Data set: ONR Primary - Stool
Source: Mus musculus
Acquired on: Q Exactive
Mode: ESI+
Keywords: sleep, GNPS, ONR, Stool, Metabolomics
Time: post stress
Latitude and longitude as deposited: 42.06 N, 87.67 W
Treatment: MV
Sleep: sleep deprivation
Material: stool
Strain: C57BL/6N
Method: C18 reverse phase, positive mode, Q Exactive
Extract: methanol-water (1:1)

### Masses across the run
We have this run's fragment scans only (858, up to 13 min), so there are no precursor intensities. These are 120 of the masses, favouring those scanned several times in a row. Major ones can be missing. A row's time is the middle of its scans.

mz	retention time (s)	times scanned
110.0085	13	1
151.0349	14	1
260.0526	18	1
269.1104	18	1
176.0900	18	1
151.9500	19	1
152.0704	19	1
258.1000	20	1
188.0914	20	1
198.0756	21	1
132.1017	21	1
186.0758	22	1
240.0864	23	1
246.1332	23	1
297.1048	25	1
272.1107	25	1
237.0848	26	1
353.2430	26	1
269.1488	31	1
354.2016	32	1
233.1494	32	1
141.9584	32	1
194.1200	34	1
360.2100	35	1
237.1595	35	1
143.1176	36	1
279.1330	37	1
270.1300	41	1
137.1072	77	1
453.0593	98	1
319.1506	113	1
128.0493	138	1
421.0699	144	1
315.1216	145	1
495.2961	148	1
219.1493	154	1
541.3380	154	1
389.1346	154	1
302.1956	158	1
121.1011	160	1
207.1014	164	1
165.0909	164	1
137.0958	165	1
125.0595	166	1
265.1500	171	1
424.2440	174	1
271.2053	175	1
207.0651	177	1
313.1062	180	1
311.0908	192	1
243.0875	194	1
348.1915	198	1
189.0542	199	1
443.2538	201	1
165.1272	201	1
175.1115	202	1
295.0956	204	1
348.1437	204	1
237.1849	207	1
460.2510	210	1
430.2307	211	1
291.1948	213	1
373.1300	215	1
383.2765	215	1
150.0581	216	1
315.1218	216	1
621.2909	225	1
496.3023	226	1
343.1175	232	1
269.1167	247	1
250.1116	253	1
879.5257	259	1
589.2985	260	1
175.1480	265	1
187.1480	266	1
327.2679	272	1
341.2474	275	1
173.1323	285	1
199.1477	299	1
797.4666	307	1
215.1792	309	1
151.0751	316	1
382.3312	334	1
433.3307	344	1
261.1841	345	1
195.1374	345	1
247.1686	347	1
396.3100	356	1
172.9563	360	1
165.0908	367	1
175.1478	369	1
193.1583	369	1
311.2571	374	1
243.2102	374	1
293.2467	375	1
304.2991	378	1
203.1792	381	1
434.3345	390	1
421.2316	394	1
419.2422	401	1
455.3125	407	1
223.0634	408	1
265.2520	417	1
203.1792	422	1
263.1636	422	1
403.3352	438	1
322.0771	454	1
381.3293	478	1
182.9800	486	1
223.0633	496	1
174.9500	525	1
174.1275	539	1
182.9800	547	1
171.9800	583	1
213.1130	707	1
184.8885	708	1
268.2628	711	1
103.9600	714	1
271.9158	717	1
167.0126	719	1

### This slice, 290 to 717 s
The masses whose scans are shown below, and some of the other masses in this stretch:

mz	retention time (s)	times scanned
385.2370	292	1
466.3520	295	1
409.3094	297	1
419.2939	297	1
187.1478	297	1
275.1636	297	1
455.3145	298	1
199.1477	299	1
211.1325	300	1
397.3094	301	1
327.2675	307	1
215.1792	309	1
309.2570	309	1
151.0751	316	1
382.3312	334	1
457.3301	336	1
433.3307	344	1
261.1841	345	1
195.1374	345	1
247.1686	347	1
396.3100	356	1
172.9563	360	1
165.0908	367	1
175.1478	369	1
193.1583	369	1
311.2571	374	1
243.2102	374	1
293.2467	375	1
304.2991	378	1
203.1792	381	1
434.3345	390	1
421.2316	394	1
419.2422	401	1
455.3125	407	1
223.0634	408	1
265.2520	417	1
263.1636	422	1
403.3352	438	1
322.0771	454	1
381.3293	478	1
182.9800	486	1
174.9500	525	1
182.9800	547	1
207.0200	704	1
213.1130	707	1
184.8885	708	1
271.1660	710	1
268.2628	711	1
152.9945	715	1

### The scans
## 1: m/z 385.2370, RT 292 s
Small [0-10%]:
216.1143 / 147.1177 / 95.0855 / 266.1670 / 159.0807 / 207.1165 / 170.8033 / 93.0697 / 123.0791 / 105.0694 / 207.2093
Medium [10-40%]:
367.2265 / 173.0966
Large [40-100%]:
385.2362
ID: Composition C24H33O4+; not identified further. Class: Steroids and steroid derivatives.
Annotated peaks: 93.0697: C7H9+ | 95.0855: C7H11+ | 105.0694: C8H9+ | 147.1177: C11H15+ | 159.0807: C11H11O+ | 173.0966: C12H13O+ | 207.1165: C16H15+ | 216.1143: C14H16O2+• | 266.1670: C19H22O+• | 367.2265: C24H31O3+ (loss of H2O) | 385.2362: C24H33O4+ precursor

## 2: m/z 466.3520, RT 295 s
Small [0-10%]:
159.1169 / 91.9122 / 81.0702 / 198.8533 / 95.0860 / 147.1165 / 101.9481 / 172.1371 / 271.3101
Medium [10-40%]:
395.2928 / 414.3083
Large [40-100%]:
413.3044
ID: C27H48NO5+; most likely C27H44O5 as [M+NH4]+. No structure assigned.
Candidates for C27H44O5 [M+NH4]+, with the chance of each: 14% 7beta,12alpha-Dihydroxy-3-oxo-5beta-cholestan-26-oic acid, CC(CCCC(C)C1CCC2C3C(O)CC4CC(=O)CCC4(C)C3CC(O)C12C)C(=O)O | 86% other
Annotated peaks: 81.0702: C6H9+ | 159.1169: C12H15+ | 395.2928: C27H39O2+ | 413.3044: C27H41O3+ (loss of 2 H2O + NH3)

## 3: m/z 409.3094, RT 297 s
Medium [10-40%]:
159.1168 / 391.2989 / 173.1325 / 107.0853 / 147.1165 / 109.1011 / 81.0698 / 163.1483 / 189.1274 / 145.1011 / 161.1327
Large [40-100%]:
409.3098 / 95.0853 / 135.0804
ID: Tentative composition C28H41O2+.
Annotated peaks: 81.0698: C6H9+ | 95.0853: C7H11+ | 107.0853: C8H11+ | 109.1011: C8H13+ | 135.0804: C9H11O+ | 145.1011: C11H13+ | 147.1165: C11H15+ | 159.1168: C12H15+ | 161.1327: C12H17+ | 163.1483: C12H19+ | 173.1325: C13H17+ | 189.1274: C13H17O+ | 391.2989: C28H39O+ (loss of H2O) | 409.3098: C28H41O2+ precursor

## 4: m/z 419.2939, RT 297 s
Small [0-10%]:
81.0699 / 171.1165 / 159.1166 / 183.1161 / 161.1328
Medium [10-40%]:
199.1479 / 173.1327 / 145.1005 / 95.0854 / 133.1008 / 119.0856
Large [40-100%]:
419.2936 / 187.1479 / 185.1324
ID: Composition C29H39O2+; not identified further.
Annotated peaks: 81.0699: C6H9+ | 95.0854: C7H11+ | 119.0856: C9H11+ | 133.1008: C10H13+ | 145.1005: C11H13+ | 159.1166: C12H15+ | 161.1328: C12H17+ | 171.1165: C13H15+ | 173.1327: C13H17+ | 183.1161: C14H15+ | 185.1324: C14H17+ | 187.1479: C14H19+ | 199.1479: C15H19+ | 419.2936: C29H39O2+ precursor

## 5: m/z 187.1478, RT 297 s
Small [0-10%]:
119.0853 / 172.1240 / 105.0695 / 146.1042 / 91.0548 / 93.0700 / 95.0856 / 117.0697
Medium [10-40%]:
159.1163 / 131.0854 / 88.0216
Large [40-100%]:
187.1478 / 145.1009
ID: Composition C14H19+; not identified further. Possibly formed in the source.
Annotated peaks: 105.0695: C8H9+ (loss of C6H10) | 119.0853: C9H11+ (loss of C5H8) | 131.0854: C10H11+ (loss of C4H8) | 145.1009: C11H13+ (loss of C3H6) | 159.1163: C12H15+ (loss of C2H4) | 187.1478: C14H19+ precursor

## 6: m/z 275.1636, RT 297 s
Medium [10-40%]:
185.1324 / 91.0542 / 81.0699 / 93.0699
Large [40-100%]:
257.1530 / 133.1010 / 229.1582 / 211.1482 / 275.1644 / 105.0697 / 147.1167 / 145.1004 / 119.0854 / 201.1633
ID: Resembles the [M+H-H2O]+ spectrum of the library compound (CC1(C(=O)O)CCCC2(C)C1CCC13CC(CCC21)C1(CO)OC31, m/z 317.2111); the precursor differs by -C3H6. Ion formula C17H23O3+. The link is tentative.
Annotated peaks: 81.0699: C6H9+ | 91.0542: C7H7+ | 93.0699: C7H9+ | 105.0697: C8H9+ | 119.0854: C9H11+ | 133.1010: C10H13+ | 145.1004: C11H13+ | 147.1167: C11H15+ | 185.1324: C14H17+ (loss of C3H6O3) | 201.1633: C15H21+ (loss of C2H2O3) | 211.1482: C16H19+ (loss of CH2O2 + H2O) | 229.1582: C16H21O+ (loss of CH2O2) | 257.1530: C17H21O2+ (loss of H2O) | 275.1644: C17H23O3+ precursor

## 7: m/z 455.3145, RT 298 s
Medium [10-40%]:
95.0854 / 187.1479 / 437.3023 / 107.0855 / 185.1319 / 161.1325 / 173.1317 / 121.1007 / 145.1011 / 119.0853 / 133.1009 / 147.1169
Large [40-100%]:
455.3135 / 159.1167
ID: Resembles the [M+H-H2O]+ spectrum of Asiatic Acid (CC1CCC2(C(=O)O)CCC3(C)C(=CCC4C5(C)CC(O)C(O)C(C)(CO)C5CCC43C)C2C1C, m/z 471.3469); the precursor differs by -CH4. Ion formula C29H43O4+. Treat the relationship as a lead only.
Annotated peaks: 95.0854: C7H11+ | 107.0855: C8H11+ | 119.0853: C9H11+ | 121.1007: C9H13+ | 133.1009: C10H13+ | 145.1011: C11H13+ | 147.1169: C11H15+ | 159.1167: C12H15+ | 161.1325: C12H17+ | 173.1317: C13H17+ | 185.1319: C14H17+ | 187.1479: C14H19+ | 455.3135: C29H43O4+ precursor

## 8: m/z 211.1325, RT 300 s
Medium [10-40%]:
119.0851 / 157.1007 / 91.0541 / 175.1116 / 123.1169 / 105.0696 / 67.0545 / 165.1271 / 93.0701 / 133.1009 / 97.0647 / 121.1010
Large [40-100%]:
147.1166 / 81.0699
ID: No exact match. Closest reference: FA 12:2;O2 ([M+H]+ 229.1434), shifted by -18.0106 (-H2O). Ion formula C12H19O3+. Likely change: water lost: an anhydro form, or an in-source dehydration ion of the same compound. The scaffold is a hypothesis.
Annotated peaks: 67.0545: C5H7+ | 81.0699: C6H9+ | 91.0541: C7H7+ | 93.0701: C7H9+ | 97.0647: C6H9O+ | 105.0696: C8H9+ | 119.0851: C9H11+ (loss of C3H8O3) | 121.1010: C9H13+ (loss of C3H6O3) | 123.1169: C9H15+ (loss of C3H4O3) | 133.1009: C10H13+ (loss of C2H6O3) | 147.1166: C11H15+ (loss of CH2O2 + H2O) | 157.1007: C12H13+ (loss of 3 H2O) | 165.1271: C11H17O+ (loss of CH2O2) | 175.1116: C12H15O+ (loss of 2 H2O)

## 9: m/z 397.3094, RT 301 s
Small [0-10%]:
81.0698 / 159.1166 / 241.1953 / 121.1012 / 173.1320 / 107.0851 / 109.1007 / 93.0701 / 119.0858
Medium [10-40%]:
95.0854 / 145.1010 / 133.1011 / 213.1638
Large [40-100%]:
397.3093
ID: Composition C27H41O2+; not identified further.
Annotated peaks: 81.0698: C6H9+ | 93.0701: C7H9+ | 95.0854: C7H11+ | 107.0851: C8H11+ | 109.1007: C8H13+ | 119.0858: C9H11+ | 121.1012: C9H13+ | 133.1011: C10H13+ | 145.1010: C11H13+ | 159.1166: C12H15+ | 173.1320: C13H17+ | 213.1638: C16H21+ | 241.1953: C18H25+ | 397.3093: C27H41O2+ precursor

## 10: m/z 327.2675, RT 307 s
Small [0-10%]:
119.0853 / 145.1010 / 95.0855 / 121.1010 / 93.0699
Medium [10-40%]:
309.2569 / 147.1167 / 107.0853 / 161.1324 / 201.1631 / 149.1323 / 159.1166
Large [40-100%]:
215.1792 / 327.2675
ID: Composition C23H35O+; not identified further. Class: Steroids and steroid derivatives.
Candidates for C23H34O [M+H]+, with the chance of each: 7% C=C1C=CCC23CCC4C(CCC5CC(O)CCC54C)C2CCC13 | 6% C#CC(C)C1CCC2C3CC=C4CC(O)CCC4(C)C3CCC12C | 3% CC1CC(O)CC2CCC3=C4CCC5CCCCC5C4=CCC3C12 | 84% other
Annotated peaks: 93.0699: C7H9+ | 95.0855: C7H11+ | 107.0853: C8H11+ | 119.0853: C9H11+ | 121.1010: C9H13+ | 145.1010: C11H13+ | 147.1167: C11H15+ | 149.1323: C11H17+ | 159.1166: C12H15+ | 161.1324: C12H17+ | 201.1631: C15H21+ | 215.1792: C16H23+ | 309.2569: C23H33+ (loss of H2O) | 327.2675: C23H35O+ precursor

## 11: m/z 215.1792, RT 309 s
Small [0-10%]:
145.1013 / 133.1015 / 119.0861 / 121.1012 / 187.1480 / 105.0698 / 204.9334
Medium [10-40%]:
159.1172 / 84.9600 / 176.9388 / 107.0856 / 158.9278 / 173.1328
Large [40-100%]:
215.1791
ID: Composition C16H23+; not identified further.
Annotated peaks: 105.0698: C8H9+ | 107.0856: C8H11+ | 119.0861: C9H11+ (loss of C7H12) | 121.1012: C9H13+ (loss of C7H10) | 133.1015: C10H13+ (loss of C6H10) | 145.1013: C11H13+ (loss of C5H10) | 159.1172: C12H15+ (loss of C4H8) | 173.1328: C13H17+ (loss of C3H6) | 187.1480: C14H19+ (loss of C2H4) | 215.1791: C16H23+ precursor

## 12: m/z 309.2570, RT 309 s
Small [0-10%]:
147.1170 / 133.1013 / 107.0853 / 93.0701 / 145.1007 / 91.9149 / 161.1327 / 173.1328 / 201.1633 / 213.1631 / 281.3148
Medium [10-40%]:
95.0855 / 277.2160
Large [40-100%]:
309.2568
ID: Composition C23H33+; not identified further.
Candidates for C23H36O2 [M+H-2H2O]+, with the chance of each: 13% Dimepregnen, CC(=O)C1C(C)CC2C3CC(C)C4=CC(O)CCC4(C)C3CCC21C | 4% C=CC1CCC2C3CCC4CC(OC(C)=O)CCC4(C)C3CCC12C | 83% other
Annotated peaks: 93.0701: C7H9+ | 95.0855: C7H11+ | 107.0853: C8H11+ | 133.1013: C10H13+ | 145.1007: C11H13+ | 147.1170: C11H15+ | 161.1327: C12H17+ | 173.1328: C13H17+ | 201.1633: C15H21+ | 213.1631: C16H21+ (loss of C7H12) | 309.2568: C23H33+ precursor

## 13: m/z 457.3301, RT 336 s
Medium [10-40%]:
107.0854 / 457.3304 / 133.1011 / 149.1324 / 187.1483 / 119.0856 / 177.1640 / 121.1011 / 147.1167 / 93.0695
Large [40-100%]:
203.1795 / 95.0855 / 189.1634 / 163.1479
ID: Composition C29H45O4+; not identified further.
Annotated peaks: 93.0695: C7H9+ | 95.0855: C7H11+ | 107.0854: C8H11+ | 119.0856: C9H11+ | 121.1011: C9H13+ | 133.1011: C10H13+ | 147.1167: C11H15+ | 149.1324: C11H17+ | 163.1479: C12H19+ | 177.1640: C13H21+ | 187.1483: C14H19+ | 189.1634: C14H21+ | 203.1795: C15H23+ | 457.3304: C29H45O4+ precursor

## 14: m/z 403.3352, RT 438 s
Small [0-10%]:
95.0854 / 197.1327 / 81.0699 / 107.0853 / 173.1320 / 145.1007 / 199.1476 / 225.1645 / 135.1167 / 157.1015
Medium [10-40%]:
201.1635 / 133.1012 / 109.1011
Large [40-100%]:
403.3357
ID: Tentative composition C30H43+.
Annotated peaks: 81.0699: C6H9+ | 95.0854: C7H11+ | 107.0853: C8H11+ | 109.1011: C8H13+ | 133.1012: C10H13+ | 135.1167: C10H15+ | 145.1007: C11H13+ | 157.1015: C12H13+ | 173.1320: C13H17+ | 197.1327: C15H17+ | 199.1476: C15H19+ | 201.1635: C15H21+ | 225.1645: C17H21+ | 403.3357: C30H43+ precursor

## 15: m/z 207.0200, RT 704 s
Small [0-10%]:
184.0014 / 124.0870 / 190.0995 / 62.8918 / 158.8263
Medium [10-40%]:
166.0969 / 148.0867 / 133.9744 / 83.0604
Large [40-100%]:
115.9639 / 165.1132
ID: Reads as inorganic or metal-containing ion. This scan alone may not settle the call.

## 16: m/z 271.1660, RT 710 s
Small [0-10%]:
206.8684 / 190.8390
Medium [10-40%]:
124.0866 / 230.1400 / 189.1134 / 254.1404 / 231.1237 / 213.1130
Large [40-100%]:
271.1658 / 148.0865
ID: Tentative composition C14H19N6+.
Annotated peaks: 124.0866: C6H10N3+ | 148.0865: C8H10N3+ | 189.1134: C10H13N4+ (loss of C4H6N2) | 213.1130: C12H13N4+ (loss of C2H6N2) | 230.1400: C12H16N5+ (loss of C2H3N) | 254.1404: C14H16N5+ (loss of NH3) | 271.1658: C14H19N6+ precursor

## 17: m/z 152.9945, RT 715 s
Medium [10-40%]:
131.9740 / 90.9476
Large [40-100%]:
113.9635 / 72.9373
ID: Reads as inorganic or metal-containing ion.

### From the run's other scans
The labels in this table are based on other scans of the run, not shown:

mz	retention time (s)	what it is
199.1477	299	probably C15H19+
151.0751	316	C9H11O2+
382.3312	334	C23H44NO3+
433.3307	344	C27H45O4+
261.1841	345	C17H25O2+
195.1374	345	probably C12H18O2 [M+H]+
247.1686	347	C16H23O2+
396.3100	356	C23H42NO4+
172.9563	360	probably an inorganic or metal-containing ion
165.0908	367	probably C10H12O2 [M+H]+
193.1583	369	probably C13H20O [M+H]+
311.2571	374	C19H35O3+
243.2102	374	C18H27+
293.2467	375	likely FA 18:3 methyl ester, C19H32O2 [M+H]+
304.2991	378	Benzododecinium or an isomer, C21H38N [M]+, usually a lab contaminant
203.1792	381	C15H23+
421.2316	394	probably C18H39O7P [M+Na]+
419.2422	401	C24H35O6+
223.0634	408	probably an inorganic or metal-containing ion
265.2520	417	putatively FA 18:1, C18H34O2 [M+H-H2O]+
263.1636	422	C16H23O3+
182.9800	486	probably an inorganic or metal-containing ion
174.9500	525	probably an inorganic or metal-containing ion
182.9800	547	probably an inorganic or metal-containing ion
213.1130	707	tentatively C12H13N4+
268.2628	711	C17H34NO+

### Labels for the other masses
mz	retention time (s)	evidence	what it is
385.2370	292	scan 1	C24H33O4+
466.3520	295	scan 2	probably C27H44O5 [M+NH4]+
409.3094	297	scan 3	tentatively C28H41O2+
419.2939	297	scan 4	C29H39O2+
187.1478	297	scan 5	C14H19+
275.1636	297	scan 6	C17H23O3+
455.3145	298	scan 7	C29H43O4+
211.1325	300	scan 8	C12H19O3+
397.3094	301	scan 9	C27H41O2+
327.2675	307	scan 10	C23H35O+
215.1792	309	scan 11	C16H23+
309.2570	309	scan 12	C23H33+
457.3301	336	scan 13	C29H45O4+
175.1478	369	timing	probably [M+H-H2O]+ of the molecule that gives 193.1583 (C13H20O)
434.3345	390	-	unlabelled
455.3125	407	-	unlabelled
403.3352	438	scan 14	tentatively C30H43+
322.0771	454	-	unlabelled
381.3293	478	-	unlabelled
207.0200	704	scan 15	probably an inorganic or metal-containing ion
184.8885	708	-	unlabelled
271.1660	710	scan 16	tentatively C14H19N6+
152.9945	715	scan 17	probably an inorganic or metal-containing ion

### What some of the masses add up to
- At 369 s, 2 masses probably come from one molecule, C13H20O: 193.1583 [M+H]+ and 175.1478 [M+H-H2O]+.